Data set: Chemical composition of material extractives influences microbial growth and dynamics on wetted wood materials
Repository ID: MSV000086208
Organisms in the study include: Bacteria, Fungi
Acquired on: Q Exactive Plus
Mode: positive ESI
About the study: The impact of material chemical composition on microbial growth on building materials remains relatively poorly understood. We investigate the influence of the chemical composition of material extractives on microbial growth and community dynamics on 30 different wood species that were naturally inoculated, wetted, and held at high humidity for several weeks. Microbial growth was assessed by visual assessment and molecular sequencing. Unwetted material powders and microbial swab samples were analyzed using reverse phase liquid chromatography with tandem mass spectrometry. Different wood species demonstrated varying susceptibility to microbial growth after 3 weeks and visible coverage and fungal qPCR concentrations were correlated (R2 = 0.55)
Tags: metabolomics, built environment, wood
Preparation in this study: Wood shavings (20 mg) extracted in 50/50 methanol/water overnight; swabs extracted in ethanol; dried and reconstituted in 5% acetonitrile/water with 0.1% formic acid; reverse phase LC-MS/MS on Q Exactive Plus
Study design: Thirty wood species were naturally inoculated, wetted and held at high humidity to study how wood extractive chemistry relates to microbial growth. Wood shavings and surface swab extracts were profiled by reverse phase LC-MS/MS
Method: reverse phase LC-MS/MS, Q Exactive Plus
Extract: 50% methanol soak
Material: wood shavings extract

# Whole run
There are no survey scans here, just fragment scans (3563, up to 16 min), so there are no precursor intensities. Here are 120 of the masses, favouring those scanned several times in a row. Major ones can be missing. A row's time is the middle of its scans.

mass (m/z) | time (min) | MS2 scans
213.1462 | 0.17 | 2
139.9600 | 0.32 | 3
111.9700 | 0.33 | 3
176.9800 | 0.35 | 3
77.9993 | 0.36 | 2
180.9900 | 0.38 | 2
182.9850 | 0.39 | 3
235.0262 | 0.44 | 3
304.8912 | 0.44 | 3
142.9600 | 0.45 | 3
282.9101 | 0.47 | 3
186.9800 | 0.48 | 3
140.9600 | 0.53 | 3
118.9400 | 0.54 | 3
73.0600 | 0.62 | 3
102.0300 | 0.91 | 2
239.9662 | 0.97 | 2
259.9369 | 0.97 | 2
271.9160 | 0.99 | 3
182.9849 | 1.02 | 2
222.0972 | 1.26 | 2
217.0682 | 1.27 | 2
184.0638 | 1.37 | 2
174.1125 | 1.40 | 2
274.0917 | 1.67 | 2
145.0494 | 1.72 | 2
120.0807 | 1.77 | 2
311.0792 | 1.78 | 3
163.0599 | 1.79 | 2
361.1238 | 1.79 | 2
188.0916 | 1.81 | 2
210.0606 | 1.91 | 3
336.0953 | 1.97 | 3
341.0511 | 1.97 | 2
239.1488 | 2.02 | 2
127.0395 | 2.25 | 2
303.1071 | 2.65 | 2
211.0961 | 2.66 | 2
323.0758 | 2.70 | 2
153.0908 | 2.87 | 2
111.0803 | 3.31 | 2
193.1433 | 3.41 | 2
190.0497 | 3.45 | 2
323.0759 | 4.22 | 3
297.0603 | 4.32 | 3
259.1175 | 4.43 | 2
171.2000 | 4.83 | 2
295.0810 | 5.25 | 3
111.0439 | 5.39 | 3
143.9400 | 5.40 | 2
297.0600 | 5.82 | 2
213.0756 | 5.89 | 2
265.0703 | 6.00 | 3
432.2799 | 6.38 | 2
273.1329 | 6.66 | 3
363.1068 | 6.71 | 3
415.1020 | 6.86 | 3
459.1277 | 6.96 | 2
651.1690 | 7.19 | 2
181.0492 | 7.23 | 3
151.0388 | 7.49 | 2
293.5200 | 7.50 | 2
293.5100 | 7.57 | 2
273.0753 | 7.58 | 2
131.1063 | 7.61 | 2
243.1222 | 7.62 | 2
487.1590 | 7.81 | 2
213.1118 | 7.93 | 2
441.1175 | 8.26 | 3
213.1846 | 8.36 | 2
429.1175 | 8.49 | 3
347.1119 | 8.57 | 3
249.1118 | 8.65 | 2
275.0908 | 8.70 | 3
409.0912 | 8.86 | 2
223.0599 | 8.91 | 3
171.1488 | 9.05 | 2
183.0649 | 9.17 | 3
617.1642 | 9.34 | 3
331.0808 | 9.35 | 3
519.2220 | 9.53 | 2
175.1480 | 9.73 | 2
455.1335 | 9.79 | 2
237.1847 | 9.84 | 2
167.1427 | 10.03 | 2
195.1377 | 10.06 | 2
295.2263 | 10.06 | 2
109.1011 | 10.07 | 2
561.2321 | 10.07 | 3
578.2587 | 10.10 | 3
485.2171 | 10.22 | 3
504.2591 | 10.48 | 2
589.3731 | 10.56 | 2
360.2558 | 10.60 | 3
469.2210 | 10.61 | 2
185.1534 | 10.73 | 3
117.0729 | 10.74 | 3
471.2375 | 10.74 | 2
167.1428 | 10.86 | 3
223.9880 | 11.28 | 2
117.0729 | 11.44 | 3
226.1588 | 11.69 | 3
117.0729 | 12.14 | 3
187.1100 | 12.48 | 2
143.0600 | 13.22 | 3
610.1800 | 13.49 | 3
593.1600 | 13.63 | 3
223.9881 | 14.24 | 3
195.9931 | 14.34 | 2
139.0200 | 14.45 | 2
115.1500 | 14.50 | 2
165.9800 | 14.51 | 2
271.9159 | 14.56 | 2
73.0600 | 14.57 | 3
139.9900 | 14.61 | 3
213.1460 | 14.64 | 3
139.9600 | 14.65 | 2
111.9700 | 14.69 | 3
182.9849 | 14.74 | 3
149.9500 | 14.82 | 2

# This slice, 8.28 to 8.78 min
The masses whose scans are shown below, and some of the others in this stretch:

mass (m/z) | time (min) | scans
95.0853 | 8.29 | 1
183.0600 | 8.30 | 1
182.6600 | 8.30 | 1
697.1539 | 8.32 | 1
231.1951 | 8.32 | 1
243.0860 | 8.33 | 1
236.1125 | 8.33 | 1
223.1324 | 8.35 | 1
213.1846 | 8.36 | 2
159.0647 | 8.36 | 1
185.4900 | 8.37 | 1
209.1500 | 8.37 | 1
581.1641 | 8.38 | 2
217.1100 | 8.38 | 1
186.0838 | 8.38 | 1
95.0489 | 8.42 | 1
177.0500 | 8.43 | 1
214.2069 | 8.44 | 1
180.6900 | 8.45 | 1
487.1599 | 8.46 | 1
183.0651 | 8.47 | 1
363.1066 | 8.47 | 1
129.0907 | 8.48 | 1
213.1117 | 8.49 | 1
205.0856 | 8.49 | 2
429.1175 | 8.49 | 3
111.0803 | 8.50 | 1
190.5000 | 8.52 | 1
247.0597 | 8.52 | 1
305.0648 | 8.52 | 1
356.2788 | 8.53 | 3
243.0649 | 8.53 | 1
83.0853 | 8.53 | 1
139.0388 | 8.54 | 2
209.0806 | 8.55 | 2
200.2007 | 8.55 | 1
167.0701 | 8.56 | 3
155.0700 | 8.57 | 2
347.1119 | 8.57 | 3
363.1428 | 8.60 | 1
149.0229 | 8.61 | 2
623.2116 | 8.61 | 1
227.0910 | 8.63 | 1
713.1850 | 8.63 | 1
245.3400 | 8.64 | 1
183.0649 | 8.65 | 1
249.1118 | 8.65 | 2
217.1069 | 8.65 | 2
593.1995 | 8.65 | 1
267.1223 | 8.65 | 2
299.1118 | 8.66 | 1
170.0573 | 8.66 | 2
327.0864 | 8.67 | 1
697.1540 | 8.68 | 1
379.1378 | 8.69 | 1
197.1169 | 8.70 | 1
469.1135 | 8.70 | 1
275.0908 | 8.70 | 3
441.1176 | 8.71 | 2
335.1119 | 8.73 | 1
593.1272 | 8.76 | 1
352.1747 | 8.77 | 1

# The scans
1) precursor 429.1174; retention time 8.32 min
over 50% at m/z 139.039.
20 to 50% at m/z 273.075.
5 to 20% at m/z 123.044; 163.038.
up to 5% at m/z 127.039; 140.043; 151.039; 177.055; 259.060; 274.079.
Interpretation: C22H21O9+; most likely C22H20O9 as [M+H]+. No structure assigned. Confidence 0.84.
Fragment ions: 273.075: C15H13O5+; 163.038: C9H7O3+; 139.039: C7H7O3+; 123.044: C7H7O2+
Chance of each structure for C22H20O9 [M+H]+: Catechin 3-O-(1-hydroxy-6-oxo-2-cyclohexene-1-carboxylate), O=C1CCC=CC1(O)C(=O)OC1Cc2c(O)cc(O)cc2OC1c1ccc(O)c(O)c1 (15%); none of these (85%)

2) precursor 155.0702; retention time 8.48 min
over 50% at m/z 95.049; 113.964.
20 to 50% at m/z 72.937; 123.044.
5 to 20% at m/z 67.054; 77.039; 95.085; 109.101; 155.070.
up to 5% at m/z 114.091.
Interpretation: Composition C8H11O3+; not identified further. May be an in-source fragment. Much of the strong signal is not assigned to this ion.

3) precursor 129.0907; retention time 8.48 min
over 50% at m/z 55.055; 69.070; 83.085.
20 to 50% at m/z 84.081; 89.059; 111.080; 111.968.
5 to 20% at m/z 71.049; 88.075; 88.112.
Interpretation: Level 4: C7H12O2 | [M+H]+.
Fragment ions: 111.080: C7H11O+; 83.085: C6H11+; 71.049: C4H7O+; 69.070: C5H9+; 55.055: C4H7+

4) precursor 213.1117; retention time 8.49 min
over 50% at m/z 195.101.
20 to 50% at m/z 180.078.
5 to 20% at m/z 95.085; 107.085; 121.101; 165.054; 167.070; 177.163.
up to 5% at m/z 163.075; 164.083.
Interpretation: C11H17O4+; most likely C11H16O4 as [M+H]+. No structure assigned. Confidence 0.98.
Fragment ions: 195.101: C11H15O3+; 180.078: C10H12O3+•; 167.070: C9H11O3+; 165.054: C9H9O3+; 163.075: C10H11O2+; 121.101: C9H13+; 107.085: C8H11+; 95.085: C7H11+

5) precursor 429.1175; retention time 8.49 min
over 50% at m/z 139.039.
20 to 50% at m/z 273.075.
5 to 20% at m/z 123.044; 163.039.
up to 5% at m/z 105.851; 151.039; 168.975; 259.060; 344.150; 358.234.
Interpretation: Tentative composition C22H21O9+. Confidence 0.85.
Fragment ions: 273.075: C15H13O5+; 163.039: C9H7O3+; 139.039: C7H7O3+; 123.044: C7H7O2+

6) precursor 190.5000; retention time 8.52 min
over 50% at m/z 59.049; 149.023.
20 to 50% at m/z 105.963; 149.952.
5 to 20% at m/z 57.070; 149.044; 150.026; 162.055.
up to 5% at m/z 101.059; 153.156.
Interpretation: Not annotated.

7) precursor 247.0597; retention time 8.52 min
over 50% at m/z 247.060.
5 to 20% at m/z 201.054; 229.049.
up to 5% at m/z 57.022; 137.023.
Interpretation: C13H11O5+; most likely C13H10O5 as [M+H]+. No structure assigned. Confidence 0.90.
Fragment ions: 247.060: C13H11O5+ precursor; 229.049: C13H9O4+; 201.054: C12H9O3+; 137.023: C7H5O3+
Chance of each structure for C13H10O5 [M+H]+: Citromycin, Cc1cc(=O)c2c(o1)-c1cc(O)c(O)cc1OC2 (28%); none of these (72%)

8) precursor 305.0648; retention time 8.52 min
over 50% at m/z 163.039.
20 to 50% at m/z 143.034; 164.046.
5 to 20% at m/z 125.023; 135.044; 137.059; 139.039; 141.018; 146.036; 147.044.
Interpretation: C15H13O7+; most likely C15H12O7 as [M+H]+. No structure assigned. Confidence 0.84.
Fragment ions: 164.046: C9H8O3+•; 163.039: C9H7O3+; 147.044: C9H7O2+; 143.034: C6H7O4+; 141.018: C6H5O4+; 139.039: C7H7O3+; 137.059: C8H9O2+; 135.044: C8H7O2+; 125.023: C6H5O3+

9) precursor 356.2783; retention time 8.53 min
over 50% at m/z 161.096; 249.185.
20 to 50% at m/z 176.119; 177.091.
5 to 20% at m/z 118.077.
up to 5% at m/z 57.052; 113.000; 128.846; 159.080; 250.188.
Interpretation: Tentatively 1,4-bis(2-tert-butylperoxypropan-2-yl)benzene, CC(C)(C)OOC(C)(C)c1ccc(C(C)(C)OOC(C)(C)C)cc1 (C20H34O4, [M+NH4]+). Confidence 0.57.
Fragment ions: 177.091: C11H13O2+; 176.119: C12H16O+•; 161.096: C11H13O+; 159.080: C11H11O+; 118.077: C9H10+•
Chance of each structure for C20H34O4 [M+NH4]+: 1,4-bis(2-tert-butylperoxypropan-2-yl)benzene, CC(C)(C)OOC(C)(C)c1ccc(C(C)(C)OOC(C)(C)C)cc1 (57%); none of these (43%)

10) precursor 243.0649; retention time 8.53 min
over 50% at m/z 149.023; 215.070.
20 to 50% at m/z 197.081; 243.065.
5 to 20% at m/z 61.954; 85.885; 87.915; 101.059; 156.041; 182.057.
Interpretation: Composition C14H11O4+; not identified further. Confidence 0.97.
Fragment ions: 243.065: C14H11O4+ precursor; 215.070: C13H11O3+; 149.023: C8H5O3+
Chance of each structure for C14H10O4 [M+H]+: [3-(4-hydroxybenzoyl)phenyl] formate, O=COc1cccc(C(=O)c2ccc(O)cc2)c1 (7%); 2-hydroxy-5-(2-hydroxybenzoyl)benzaldehyde, O=Cc1cc(C(=O)c2ccccc2O)ccc1O (4%); none of these (89%)

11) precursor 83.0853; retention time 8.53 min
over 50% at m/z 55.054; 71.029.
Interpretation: C6H11+; most likely C6H12O as [M+H-H2O]+. No structure assigned. A better scan would help confirm this. Confidence 0.84.
Fragment ions: 55.054: C4H7+
Chance of each structure for C6H12O [M+H-H2O]+: 2-HEXEN-1-OL, CCCC=CCO (19%); Cyclohexanol, OC1CCCCC1 (6%); 1-hexen-3-ol, C=CC(O)CCC (5%); none of these (70%)

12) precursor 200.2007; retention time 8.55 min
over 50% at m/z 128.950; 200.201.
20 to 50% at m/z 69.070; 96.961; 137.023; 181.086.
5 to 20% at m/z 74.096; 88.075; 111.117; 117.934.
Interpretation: C12H26NO+; most likely C12H25NO as [M+H]+. No structure assigned. Much of the strong signal is not assigned to this ion.

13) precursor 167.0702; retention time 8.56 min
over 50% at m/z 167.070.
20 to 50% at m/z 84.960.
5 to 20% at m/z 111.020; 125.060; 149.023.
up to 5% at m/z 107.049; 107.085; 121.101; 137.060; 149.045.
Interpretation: C9H11O3+; most likely C9H10O3 as [M+H]+. No structure assigned.

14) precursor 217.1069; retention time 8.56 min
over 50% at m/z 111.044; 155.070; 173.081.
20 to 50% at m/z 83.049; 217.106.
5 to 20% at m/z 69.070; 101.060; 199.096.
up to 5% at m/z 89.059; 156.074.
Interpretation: Tentatively Lactone G (AA-DEG), O=C1CCCCC(=O)OCCOCCO1 (C10H16O5, [M+H]+). Confidence 0.61.
Fragment ions: 217.106: C10H17O5+ precursor; 199.096: C10H15O4+; 173.081: C8H13O4+; 155.070: C8H11O3+; 111.044: C6H7O2+; 101.060: C5H9O2+; 89.059: C4H9O2+; 83.049: C5H7O+; 69.070: C5H9+
Chance of each structure for C10H16O5 [M+H]+: Lactone G (AA-DEG), O=C1CCCCC(=O)OCCOCCO1 (61%); none of these (39%)

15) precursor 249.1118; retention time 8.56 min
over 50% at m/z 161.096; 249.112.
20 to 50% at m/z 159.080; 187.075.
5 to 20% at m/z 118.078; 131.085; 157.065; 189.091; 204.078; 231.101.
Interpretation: Composition C14H17O4+; not identified further. Confidence 1.00.
Fragment ions: 249.112: C14H17O4+ precursor; 231.101: C14H15O3+; 204.078: C12H12O3+•; 189.091: C12H13O2+; 187.075: C12H11O2+; 161.096: C11H13O+; 159.080: C11H11O+; 157.065: C11H9O+; 131.085: C10H11+; 118.078: C9H10+•

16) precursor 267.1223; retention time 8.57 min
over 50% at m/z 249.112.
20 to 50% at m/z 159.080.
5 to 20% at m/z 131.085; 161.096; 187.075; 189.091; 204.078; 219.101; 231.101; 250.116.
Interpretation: C14H19O5+; most likely C14H18O5 as [M+H]+. No structure assigned. Confidence 0.94.
Fragment ions: 249.112: C14H17O4+; 231.101: C14H15O3+; 219.101: C13H15O3+; 189.091: C12H13O2+; 187.075: C12H11O2+; 161.096: C11H13O+; 159.080: C11H11O+; 131.085: C10H11+

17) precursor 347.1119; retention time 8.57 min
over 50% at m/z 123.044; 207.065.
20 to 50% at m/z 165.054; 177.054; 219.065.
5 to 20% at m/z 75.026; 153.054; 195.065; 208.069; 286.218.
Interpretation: C18H19O7+; most likely C18H18O7 as [M+H]+. No structure assigned. Confidence 0.85.
Fragment ions: 219.065: C12H11O4+; 207.065: C11H11O4+; 195.065: C10H11O4+; 177.054: C10H9O3+; 165.054: C9H9O3+; 153.054: C8H9O3+; 123.044: C7H7O2+

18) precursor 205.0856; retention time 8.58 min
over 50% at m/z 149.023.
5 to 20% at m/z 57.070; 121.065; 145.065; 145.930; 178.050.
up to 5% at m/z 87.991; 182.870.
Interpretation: Tentatively Monobutyl phthalate, CCCCOC(=O)c1ccccc1C(=O)O (C12H14O4, [M+H-H2O]+). Confidence 0.62.
Fragment ions: 149.023: C8H5O3+; 145.065: C10H9O+; 121.065: C8H9O+; 57.070: C4H9+
Chance of each structure for C12H14O4 [M+H-H2O]+: Monobutyl phthalate, CCCCOC(=O)c1ccccc1C(=O)O (62%); none of these (38%)

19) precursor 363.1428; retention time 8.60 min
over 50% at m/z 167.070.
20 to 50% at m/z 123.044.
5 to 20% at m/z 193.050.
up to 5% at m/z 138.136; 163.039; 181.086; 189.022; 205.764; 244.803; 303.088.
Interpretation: C19H23O7+; most likely C19H22O7 as [M+H]+. No structure assigned. Confidence 0.94.
Fragment ions: 193.050: C10H9O4+; 167.070: C9H11O3+; 123.044: C7H7O2+

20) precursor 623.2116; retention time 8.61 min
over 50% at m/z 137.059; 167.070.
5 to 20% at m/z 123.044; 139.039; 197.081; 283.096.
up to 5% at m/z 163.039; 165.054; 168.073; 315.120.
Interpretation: Low-mass fragments fit 139.039 C7H7O3+, 123.044 C7H7O2+.

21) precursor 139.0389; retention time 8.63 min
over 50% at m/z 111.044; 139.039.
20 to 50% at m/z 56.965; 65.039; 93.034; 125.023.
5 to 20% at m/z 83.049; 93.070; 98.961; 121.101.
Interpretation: Composition C7H7O3+; not identified further. May be an in-source fragment. Confidence 1.00.
Fragment ions: 139.039: C7H7O3+ precursor; 125.023: C6H5O3+; 111.044: C6H7O2+; 93.034: C6H5O+; 83.049: C5H7O+; 65.039: C5H5+

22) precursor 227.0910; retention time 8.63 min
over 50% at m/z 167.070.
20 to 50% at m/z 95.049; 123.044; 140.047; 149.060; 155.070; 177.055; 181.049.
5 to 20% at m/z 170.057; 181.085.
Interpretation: C11H15O5+; most likely C11H14O5 as [M+H]+. No structure assigned. Confidence 0.96. Likely class: Organooxygen compounds.
Fragment ions: 181.085: C10H13O3+; 181.049: C9H9O4+; 177.055: C10H9O3+; 170.057: C8H10O4+•; 167.070: C9H11O3+; 155.070: C8H11O3+; 149.060: C9H9O2+; 140.047: C7H8O3+•; 123.044: C7H7O2+; 95.049: C6H7O+
Chance of each structure for C11H14O5 [M+H]+: COc1cc(C(=O)CCO)cc(OC)c1O (15%); none of these (85%)

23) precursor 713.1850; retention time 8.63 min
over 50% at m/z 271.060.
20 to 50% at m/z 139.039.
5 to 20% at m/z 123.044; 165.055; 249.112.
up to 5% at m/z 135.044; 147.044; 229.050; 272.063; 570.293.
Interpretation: Tentative composition C38H33O14+. Confidence 0.71.
Fragment ions: 271.060: C15H11O5+; 249.112: C14H17O4+; 229.050: C13H9O4+; 165.055: C9H9O3+; 147.044: C9H7O2+; 139.039: C7H7O3+; 123.044: C7H7O2+

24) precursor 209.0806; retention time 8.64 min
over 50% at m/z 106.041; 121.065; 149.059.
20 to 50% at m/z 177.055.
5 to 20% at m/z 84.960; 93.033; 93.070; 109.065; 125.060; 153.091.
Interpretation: Composition C11H13O4+; not identified further. Confidence 1.00.
Fragment ions: 177.055: C10H9O3+; 153.091: C9H13O2+; 149.059: C9H9O2+; 125.060: C7H9O2+; 121.065: C8H9O+; 109.065: C7H9O+; 106.041: C7H6O+•; 93.070: C7H9+; 93.033: C6H5O+

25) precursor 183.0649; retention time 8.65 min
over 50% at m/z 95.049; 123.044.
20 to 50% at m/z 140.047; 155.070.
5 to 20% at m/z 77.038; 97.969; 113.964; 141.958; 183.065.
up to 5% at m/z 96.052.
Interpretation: Putatively Syringaldehyde (C9H10O4, [M+H]+): COc1cc(C=O)cc(OC)c1O.
Fragment ions: 183.065: C9H11O4+ precursor; 155.070: C8H11O3+; 140.047: C7H8O3+•; 123.044: C7H7O2+; 95.049: C6H7O+; 77.038: C6H5+ phenyl

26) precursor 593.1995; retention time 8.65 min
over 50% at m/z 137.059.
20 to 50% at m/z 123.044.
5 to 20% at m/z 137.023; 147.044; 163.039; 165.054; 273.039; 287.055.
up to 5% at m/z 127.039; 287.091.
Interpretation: Composition C32H33O11+; not identified further. Confidence 0.96.
Fragment ions: 287.091: C16H15O5+; 287.055: C15H11O6+; 273.039: C14H9O6+; 165.054: C9H9O3+; 163.039: C9H7O3+; 147.044: C9H7O2+; 137.059: C8H9O2+; 137.023: C7H5O3+; 127.039: C6H7O3+; 123.044: C7H7O2+

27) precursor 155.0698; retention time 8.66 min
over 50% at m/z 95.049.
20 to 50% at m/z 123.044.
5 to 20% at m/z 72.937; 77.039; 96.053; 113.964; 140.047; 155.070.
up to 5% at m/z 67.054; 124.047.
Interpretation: Composition C8H11O3+; not identified further. May be an in-source fragment. Confidence 1.00.
Fragment ions: 155.070: C8H11O3+ precursor; 123.044: C7H7O2+; 95.049: C6H7O+; 77.039: C6H5+; 67.054: C5H7+

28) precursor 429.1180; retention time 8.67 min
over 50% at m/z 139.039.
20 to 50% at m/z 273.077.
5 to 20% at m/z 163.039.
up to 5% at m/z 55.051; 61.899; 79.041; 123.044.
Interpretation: C22H21O9+; most likely C22H20O9 as [M+H]+. No structure assigned. Confidence 0.85.
Fragment ions: 273.077: C15H13O5+; 163.039: C9H7O3+; 139.039: C7H7O3+; 123.044: C7H7O2+
Chance of each structure for C22H20O9 [M+H]+: Catechin 3-O-(1-hydroxy-6-oxo-2-cyclohexene-1-carboxylate), O=C1CCC=CC1(O)C(=O)OC1Cc2c(O)cc(O)cc2OC1c1ccc(O)c(O)c1 (15%); none of these (85%)

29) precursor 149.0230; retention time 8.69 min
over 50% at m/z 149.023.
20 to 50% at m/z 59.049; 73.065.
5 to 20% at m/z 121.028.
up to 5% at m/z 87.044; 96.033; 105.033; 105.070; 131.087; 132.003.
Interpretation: Tentative composition C8H5O3+. A better scan would help confirm this.

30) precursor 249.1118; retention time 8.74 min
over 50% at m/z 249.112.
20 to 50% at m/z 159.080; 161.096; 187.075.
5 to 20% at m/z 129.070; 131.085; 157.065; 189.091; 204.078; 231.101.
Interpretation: Comes out with scan 16, and together they fit one molecule, C14H18O5, as [M+H]+ there and [M+H-H2O]+ here. That would make the ion C14H17O4+.
Fragment ions: 249.112: C14H17O4+ precursor; 231.101: C14H15O3+; 204.078: C12H12O3+•; 189.091: C12H13O2+; 187.075: C12H11O2+; 161.096: C11H13O+; 159.080: C11H11O+; 157.065: C11H9O+; 131.085: C10H11+; 129.070: C10H9+

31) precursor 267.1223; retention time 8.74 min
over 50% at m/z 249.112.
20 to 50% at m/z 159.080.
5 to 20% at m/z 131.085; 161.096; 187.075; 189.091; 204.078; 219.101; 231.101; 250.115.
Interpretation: C14H19O5+; most likely C14H18O5 as [M+H]+. No structure assigned. Confidence 0.94.
Fragment ions: 249.112: C14H17O4+; 231.101: C14H15O3+; 219.101: C13H15O3+; 189.091: C12H13O2+; 187.075: C12H11O2+; 161.096: C11H13O+; 159.080: C11H11O+; 131.085: C10H11+

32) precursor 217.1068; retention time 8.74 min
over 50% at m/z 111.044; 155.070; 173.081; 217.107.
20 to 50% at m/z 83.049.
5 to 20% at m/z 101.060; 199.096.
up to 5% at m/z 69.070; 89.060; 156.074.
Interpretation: Tentatively Lactone G (AA-DEG), O=C1CCCCC(=O)OCCOCCO1 (C10H16O5, [M+H]+). Confidence 0.61.
Fragment ions: 217.107: C10H17O5+ precursor; 199.096: C10H15O4+; 173.081: C8H13O4+; 155.070: C8H11O3+; 111.044: C6H7O2+; 101.060: C5H9O2+; 89.060: C4H9O2+; 83.049: C5H7O+; 69.070: C5H9+
Chance of each structure for C10H16O5 [M+H]+: Lactone G (AA-DEG), O=C1CCCCC(=O)OCCOCCO1 (61%); none of these (39%)

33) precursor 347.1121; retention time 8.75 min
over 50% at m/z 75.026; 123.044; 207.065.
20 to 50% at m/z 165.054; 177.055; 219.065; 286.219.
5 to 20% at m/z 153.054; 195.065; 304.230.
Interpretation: C18H19O7+; most likely C18H18O7 as [M+H]+. No structure assigned. Confidence 0.86.
Fragment ions: 219.065: C12H11O4+; 207.065: C11H11O4+; 195.065: C10H11O4+; 177.055: C10H9O3+; 165.054: C9H9O3+; 153.054: C8H9O3+; 123.044: C7H7O2+

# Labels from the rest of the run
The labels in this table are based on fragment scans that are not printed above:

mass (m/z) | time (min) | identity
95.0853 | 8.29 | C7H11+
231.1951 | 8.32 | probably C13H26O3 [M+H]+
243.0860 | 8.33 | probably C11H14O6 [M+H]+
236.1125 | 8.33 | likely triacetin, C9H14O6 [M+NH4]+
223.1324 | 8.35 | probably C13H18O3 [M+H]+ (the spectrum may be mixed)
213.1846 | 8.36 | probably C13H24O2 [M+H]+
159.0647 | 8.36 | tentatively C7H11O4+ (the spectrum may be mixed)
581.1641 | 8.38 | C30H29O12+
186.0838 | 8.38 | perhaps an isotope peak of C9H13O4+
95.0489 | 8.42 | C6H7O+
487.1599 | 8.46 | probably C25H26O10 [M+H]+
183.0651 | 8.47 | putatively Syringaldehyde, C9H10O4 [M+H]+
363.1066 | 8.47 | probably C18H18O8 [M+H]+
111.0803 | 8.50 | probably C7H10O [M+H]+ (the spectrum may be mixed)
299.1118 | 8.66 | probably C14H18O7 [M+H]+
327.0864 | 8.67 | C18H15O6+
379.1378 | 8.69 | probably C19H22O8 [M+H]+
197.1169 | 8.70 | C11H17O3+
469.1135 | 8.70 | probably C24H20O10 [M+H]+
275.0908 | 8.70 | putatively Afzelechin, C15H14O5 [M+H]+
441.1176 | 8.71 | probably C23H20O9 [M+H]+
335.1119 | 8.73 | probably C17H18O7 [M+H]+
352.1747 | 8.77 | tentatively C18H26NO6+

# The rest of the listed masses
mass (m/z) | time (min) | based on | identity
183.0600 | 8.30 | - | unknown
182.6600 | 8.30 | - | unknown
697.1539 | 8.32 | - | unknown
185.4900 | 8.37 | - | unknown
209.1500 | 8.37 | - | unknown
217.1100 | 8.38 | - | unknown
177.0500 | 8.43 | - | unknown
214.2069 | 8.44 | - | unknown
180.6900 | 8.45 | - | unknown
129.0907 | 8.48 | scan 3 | probably C7H12O2 [M+H]+
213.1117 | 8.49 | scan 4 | probably C11H16O4 [M+H]+
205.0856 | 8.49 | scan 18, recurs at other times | tentatively Monobutyl phthalate, C12H14O4 [M+H-H2O]+, usually a lab contaminant (perhaps background, or a peak's tail)
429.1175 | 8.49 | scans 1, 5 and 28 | probably C22H20O9 [M+H]+
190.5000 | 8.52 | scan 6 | unknown
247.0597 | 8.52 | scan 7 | probably C13H10O5 [M+H]+
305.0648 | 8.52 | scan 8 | probably C15H12O7 [M+H]+
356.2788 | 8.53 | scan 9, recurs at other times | tentatively 1,4-bis(2-tert-butylperoxypropan-2-yl)benzene, C20H34O4 [M+NH4]+, usually a lab contaminant (perhaps background, or a peak's tail)
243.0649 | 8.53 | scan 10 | C14H11O4+
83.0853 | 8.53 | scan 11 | probably C6H12O [M+H-H2O]+
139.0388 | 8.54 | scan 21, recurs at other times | C7H7O3+ (perhaps background, or a peak's tail)
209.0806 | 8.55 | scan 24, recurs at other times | C11H13O4+ (perhaps background, or a peak's tail)
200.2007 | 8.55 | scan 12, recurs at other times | probably C12H25NO [M+H]+ (the spectrum may be mixed) (perhaps background, or a peak's tail)
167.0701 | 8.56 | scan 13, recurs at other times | probably C9H10O3 [M+H]+ (perhaps background, or a peak's tail)
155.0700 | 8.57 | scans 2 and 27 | probably C8H11O3+ (the spectrum may be mixed)
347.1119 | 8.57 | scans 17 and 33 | probably C18H18O7 [M+H]+
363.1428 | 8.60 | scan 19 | probably C19H22O7 [M+H]+
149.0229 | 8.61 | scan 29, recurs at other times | tentatively C8H5O3+ (perhaps background, or a peak's tail)
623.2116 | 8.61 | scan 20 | unknown
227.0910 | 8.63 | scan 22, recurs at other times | probably C11H14O5 [M+H]+ (perhaps background, or a peak's tail)
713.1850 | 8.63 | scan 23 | tentatively C38H33O14+
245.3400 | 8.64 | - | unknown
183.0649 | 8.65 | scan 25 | putatively Syringaldehyde, C9H10O4 [M+H]+
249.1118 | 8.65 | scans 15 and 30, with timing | probably [M+H-H2O]+ of the molecule that gives 267.1223 (C14H18O5)
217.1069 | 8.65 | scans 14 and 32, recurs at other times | tentatively Lactone G (AA-DEG), C10H16O5 [M+H]+, usually a lab contaminant (perhaps background, or a peak's tail)
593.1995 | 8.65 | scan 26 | C32H33O11+
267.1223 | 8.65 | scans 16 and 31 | probably C14H18O5 [M+H]+
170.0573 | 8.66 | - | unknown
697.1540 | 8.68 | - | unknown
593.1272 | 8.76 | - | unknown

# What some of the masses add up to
- At 8.65 min, 2 masses probably come from one molecule, C14H18O5: 267.1223 [M+H]+ and 249.1118 [M+H-H2O]+.